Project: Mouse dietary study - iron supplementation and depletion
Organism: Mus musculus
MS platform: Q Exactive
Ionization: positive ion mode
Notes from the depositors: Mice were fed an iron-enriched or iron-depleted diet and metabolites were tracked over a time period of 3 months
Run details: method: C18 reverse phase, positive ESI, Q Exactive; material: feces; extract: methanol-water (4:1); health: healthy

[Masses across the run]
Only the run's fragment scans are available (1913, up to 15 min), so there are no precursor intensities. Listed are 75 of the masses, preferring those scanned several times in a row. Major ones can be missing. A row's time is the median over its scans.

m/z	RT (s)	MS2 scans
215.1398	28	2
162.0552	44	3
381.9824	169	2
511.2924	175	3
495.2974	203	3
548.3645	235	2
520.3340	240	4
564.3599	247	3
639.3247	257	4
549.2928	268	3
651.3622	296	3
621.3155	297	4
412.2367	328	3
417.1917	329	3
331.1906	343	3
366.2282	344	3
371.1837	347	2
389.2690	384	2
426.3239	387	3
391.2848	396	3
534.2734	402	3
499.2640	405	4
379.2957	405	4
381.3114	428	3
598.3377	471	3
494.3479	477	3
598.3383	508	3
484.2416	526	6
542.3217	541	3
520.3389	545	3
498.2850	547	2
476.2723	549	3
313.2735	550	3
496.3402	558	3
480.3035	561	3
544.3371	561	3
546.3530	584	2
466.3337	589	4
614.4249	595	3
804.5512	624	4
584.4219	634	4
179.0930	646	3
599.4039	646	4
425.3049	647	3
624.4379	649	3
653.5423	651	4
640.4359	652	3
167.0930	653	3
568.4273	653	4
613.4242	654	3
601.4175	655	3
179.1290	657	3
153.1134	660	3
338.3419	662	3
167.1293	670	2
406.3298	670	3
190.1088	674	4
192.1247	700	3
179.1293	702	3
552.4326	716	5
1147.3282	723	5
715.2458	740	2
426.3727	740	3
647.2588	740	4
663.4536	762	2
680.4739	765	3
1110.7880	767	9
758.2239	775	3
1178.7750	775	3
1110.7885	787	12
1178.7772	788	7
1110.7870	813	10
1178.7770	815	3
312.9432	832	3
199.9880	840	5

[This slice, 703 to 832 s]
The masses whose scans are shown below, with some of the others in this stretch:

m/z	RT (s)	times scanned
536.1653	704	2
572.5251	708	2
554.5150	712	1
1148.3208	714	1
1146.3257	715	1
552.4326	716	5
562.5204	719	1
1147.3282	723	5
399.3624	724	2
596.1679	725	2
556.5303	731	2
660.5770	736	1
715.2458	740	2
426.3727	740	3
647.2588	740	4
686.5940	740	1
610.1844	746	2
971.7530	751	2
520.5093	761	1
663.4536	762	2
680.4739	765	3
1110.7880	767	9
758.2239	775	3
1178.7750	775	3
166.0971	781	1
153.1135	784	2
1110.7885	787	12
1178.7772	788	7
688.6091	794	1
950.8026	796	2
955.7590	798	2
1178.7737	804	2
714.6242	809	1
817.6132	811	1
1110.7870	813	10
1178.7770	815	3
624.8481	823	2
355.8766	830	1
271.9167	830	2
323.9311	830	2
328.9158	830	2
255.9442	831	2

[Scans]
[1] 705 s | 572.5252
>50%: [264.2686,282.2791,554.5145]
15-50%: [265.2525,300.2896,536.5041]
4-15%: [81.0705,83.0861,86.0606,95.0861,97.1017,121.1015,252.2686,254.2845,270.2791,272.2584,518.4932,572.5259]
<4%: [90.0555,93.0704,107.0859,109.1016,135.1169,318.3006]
A weak lead: Cer 34:0;O4, C34H69NO5, [M+H]+. (p = 0.57).
Assigned peaks:
  81.0705 = C6H9+
  83.0861 = C6H11+
  86.0606 = C4H8NO+
  95.0861 = C7H11+
  97.1017 = C7H13+
  121.1015 = C9H13+
  252.2686 = C17H34N+
  254.2845 = C17H36N+
  264.2686 = C18H34N+
  265.2525 = C18H33O+
  270.2791 = C17H36NO+
  272.2584 = C16H34NO2+
  282.2791 = C18H36NO+
  300.2896 = C18H38NO2+
  518.4932 = C34H64NO2+ loss of 3 H2O
  536.5041 = C34H66NO3+ loss of 2 H2O
  554.5145 = C34H68NO4+ loss of H2O
  572.5259 = C34H70NO5+ precursor

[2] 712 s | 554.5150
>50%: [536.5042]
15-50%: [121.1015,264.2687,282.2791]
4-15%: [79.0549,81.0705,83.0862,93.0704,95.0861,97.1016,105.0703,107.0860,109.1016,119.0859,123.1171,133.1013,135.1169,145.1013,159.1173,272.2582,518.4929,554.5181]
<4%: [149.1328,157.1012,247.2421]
Elutes with scan 1, and together they fit one molecule, C34H69NO5, as [M+H]+ there and [M+H-H2O]+ here. The ion is then C34H68NO4+.
Assigned peaks:
  79.0549 = C6H7+
  81.0705 = C6H9+
  83.0862 = C6H11+
  93.0704 = C7H9+
  95.0861 = C7H11+
  97.1016 = C7H13+
  105.0703 = C8H9+
  107.0860 = C8H11+
  109.1016 = C8H13+
  119.0859 = C9H11+
  121.1015 = C9H13+
  123.1171 = C9H15+
  133.1013 = C10H13+
  135.1169 = C10H15+
  145.1013 = C11H13+
  159.1173 = C12H15+
  264.2687 = C18H34N+
  272.2582 = C16H34NO2+
  282.2791 = C18H36NO+
  518.4929 = C34H64NO2+ loss of 2 H2O
  536.5042 = C34H66NO3+ loss of H2O
  554.5181 = C34H68NO4+ precursor

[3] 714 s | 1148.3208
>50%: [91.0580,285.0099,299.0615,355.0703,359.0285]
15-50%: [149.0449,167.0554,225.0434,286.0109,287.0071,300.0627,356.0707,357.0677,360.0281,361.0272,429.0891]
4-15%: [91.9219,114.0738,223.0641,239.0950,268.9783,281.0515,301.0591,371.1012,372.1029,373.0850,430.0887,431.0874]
Reads as siloxane background ion. (p = 0.95)

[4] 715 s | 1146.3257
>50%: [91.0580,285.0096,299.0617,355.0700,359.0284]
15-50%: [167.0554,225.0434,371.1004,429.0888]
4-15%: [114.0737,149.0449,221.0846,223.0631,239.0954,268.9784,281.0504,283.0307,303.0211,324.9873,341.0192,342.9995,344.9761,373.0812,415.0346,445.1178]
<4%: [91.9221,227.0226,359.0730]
Reads as siloxane background ion. (p = 0.95)

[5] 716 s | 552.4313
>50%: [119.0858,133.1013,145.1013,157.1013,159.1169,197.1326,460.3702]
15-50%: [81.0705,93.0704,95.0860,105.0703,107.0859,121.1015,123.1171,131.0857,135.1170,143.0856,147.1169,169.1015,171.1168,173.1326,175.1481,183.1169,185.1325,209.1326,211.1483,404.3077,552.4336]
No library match. Candidate ion formulas, none certain: C38H54N3+, score 0.17. Fragments with one fitting formula: 173.1326 C13H17+, 171.1168 C13H15+, 169.1015 C13H13+, 159.1169 C12H15+, 157.1013 C12H13+, 147.1169 C11H15+, 145.1013 C11H13+, 143.0856 C11H11+, 135.1170 C10H15+, 133.1013 C10H13+, 131.0857 C10H11+, 123.1171 C9H15+, 121.1015 C9H13+, 119.0858 C9H11+, 107.0859 C8H11+, 105.0703 C8H9+, 95.0860 C7H11+, 93.0704 C7H9+, 81.0705 C6H9+.

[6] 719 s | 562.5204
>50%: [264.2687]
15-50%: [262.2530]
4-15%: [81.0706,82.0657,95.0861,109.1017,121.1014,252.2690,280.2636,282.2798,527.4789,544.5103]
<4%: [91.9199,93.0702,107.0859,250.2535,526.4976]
Lipid: Cer 36:3;O2 (C36H67NO3, [M+H]+). Only the total of carbons and double bonds is known.
Assigned peaks:
  81.0706 = C6H9+
  82.0657 = C5H8N+
  95.0861 = C7H11+
  109.1017 = C8H13+
  121.1014 = C9H13+
  252.2690 = C17H34N+
  262.2530 = C18H32N+
  264.2687 = C18H34N+
  280.2636 = C18H34NO+
  282.2798 = C18H36NO+
  544.5103 = C36H66NO2+ loss of H2O

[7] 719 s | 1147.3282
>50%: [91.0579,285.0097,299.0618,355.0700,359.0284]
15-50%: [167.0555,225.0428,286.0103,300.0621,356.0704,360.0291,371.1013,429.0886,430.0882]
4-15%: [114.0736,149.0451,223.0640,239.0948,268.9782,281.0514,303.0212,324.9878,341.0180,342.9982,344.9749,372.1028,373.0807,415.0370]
Reads as siloxane background ion. (p = 0.95)

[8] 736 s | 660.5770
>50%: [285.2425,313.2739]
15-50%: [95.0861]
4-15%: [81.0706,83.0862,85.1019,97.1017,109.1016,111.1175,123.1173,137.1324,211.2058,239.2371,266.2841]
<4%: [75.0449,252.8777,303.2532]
Level 4: C38H78NO7+.
Assigned peaks:
  81.0706 = C6H9+
  83.0862 = C6H11+
  85.1019 = C6H13+
  95.0861 = C7H11+
  97.1017 = C7H13+
  109.1016 = C8H13+
  111.1175 = C8H15+
  123.1173 = C9H15+
  137.1324 = C10H17+
  211.2058 = C14H27O+
  239.2371 = C16H31O+
  266.2841 = C18H36N+
  285.2425 = C17H33O3+
  313.2739 = C19H37O3+

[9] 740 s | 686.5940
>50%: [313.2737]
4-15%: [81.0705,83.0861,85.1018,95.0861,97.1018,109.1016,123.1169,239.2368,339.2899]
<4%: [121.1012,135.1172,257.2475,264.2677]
Tentative composition C40H80NO7+. (p = 0.85).
Assigned peaks:
  81.0705 = C6H9+
  83.0861 = C6H11+
  85.1018 = C6H13+
  95.0861 = C7H11+
  97.1018 = C7H13+
  109.1016 = C8H13+
  123.1169 = C9H15+
  239.2368 = C16H31O+
  313.2737 = C19H37O3+
  339.2899 = C21H39O3+

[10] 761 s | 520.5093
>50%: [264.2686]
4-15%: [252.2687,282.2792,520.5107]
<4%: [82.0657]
The fragments point to ceramide: Cer 18:1;O2/16:0, C34H67NO3, [M+H-H2O]+.
Assigned peaks:
  252.2687 = C17H34N+
  264.2686 = C18H34N+
  282.2792 = C18H36NO+
  520.5107 = C34H66NO2+ precursor

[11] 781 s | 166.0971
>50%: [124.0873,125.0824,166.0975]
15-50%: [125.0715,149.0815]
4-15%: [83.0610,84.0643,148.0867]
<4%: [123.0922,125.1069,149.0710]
C8H12N3O+; most likely C8H11N3O as [M+H]+. No structure assigned. (p = 0.88).
Ranked candidates for C8H11N3O [M+H]+:
  N-(2,5-dimethylpyrimidin-4-yl)acetamide, CC(=O)Nc1nc(C)ncc1C (in silico) 9%
  CC(=O)Nc1cnc(C)nc1C (in silico) 4%
  CC(=O)Nc1nc(C)cnc1C (in silico) 4%
  other 83%
Assigned peaks:
  83.0610 = C4H7N2+ loss of C4H5NO
  124.0873 = C6H10N3+ loss of C2H2O
  125.0715 = C6H9N2O+ loss of C2H3N
  148.0867 = C8H10N3+ loss of H2O
  166.0975 = C8H12N3O+ precursor

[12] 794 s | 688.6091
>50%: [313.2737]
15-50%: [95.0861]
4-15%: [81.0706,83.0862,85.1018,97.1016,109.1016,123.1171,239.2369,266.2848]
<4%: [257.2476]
Tentative composition C40H82NO7+. (p = 0.64).
Ranked candidates for C40H78O7 [M+NH4]+:
  CCCCCCCCCCCCCCCC(=O)OCC(COCCOCCOC)OC(=O)CCCCCCCCCCCCCCC 9%
  CCCCCCCCCCCCCCCCCC(=O)OCC(O)COCC(O)COC(=O)CCCCCCCCCCCCCCC (in silico) 4%
  CCCCCCCCCCCCCCCCCC(=O)OCC(CO)OC(CO)COC(=O)CCCCCCCCCCCCCCC 4%
  other 83%
Assigned peaks:
  81.0706 = C6H9+
  83.0862 = C6H11+
  85.1018 = C6H13+
  95.0861 = C7H11+
  97.1016 = C7H13+
  109.1016 = C8H13+
  123.1171 = C9H15+
  239.2369 = C16H31O+
  266.2848 = C18H36N+
  313.2737 = C19H37O3+

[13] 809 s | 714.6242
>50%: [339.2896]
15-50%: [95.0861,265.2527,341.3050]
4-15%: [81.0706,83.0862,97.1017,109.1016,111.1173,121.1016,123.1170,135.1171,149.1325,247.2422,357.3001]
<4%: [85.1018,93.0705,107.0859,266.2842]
Tentative composition C42H84NO7+. (p = 0.80).
Assigned peaks:
  81.0706 = C6H9+
  83.0862 = C6H11+
  95.0861 = C7H11+
  97.1017 = C7H13+
  109.1016 = C8H13+
  111.1173 = C8H15+
  121.1016 = C9H13+
  123.1170 = C9H15+
  135.1171 = C10H15+
  149.1325 = C11H17+
  247.2422 = C18H31+
  265.2527 = C18H33O+
  339.2896 = C21H39O3+
  341.3050 = C21H41O3+
  357.3001 = C21H41O4+

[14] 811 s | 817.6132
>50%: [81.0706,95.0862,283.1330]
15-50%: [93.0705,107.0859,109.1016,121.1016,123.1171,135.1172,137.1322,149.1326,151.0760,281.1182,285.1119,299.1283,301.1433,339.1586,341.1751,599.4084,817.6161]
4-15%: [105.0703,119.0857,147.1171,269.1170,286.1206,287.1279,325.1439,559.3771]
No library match. Formula: undetermined. Fragments with one fitting formula: 151.0760 C9H11O2+, 149.1326 C11H17+, 147.1171 C11H15+, 135.1172 C10H15+, 123.1171 C9H15+, 121.1016 C9H13+, 119.0857 C9H11+, 109.1016 C8H13+, 107.0859 C8H11+, 105.0703 C8H9+, 95.0862 C7H11+, 93.0705 C7H9+, 81.0706 C6H9+.

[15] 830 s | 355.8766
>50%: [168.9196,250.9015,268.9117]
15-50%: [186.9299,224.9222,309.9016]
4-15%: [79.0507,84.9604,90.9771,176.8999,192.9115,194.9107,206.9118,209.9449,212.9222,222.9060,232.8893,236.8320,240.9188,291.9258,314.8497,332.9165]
Reads as inorganic or metal-containing ion. (p = 0.80)

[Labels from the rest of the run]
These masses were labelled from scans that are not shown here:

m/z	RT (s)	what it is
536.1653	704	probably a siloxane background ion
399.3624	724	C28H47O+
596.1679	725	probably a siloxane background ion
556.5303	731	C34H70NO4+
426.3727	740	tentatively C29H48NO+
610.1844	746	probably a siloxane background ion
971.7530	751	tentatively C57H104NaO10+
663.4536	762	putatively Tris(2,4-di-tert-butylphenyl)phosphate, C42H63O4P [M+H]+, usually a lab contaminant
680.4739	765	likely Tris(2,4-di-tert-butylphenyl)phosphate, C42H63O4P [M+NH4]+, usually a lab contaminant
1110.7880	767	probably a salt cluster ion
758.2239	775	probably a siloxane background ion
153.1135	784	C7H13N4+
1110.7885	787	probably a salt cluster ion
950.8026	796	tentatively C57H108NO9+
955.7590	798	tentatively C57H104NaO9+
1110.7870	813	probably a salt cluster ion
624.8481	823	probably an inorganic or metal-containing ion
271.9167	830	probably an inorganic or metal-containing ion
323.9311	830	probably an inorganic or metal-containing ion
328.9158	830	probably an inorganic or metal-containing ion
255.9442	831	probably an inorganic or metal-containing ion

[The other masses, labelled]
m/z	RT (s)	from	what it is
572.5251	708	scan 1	tentatively Cer 34:0;O4, C34H69NO5 [M+H]+
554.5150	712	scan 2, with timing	probably [M+H-H2O]+ of the molecule that gives 572.5251 (tentatively Cer 34:0;O4)
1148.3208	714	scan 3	probably a siloxane background ion
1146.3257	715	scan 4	probably a siloxane background ion
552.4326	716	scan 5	no label
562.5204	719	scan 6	Cer 36:3;O2, C36H67NO3 [M+H]+
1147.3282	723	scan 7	probably a siloxane background ion
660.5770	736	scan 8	C38H78NO7+
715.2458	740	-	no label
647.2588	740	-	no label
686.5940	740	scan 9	tentatively C40H80NO7+
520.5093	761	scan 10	Cer 18:1;O2/16:0, C34H67NO3 [M+H-H2O]+
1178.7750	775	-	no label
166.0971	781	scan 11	probably C8H11N3O [M+H]+
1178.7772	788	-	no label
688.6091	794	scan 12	tentatively C40H82NO7+
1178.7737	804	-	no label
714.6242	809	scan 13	tentatively C42H84NO7+
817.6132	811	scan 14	no label
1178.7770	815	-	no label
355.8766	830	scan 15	probably an inorganic or metal-containing ion

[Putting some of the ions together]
- At 708 s, 2 masses probably come from one molecule, tentatively Cer 34:0;O4 (C34H69NO5): 572.5251 [M+H]+ and 554.5150 [M+H-H2O]+.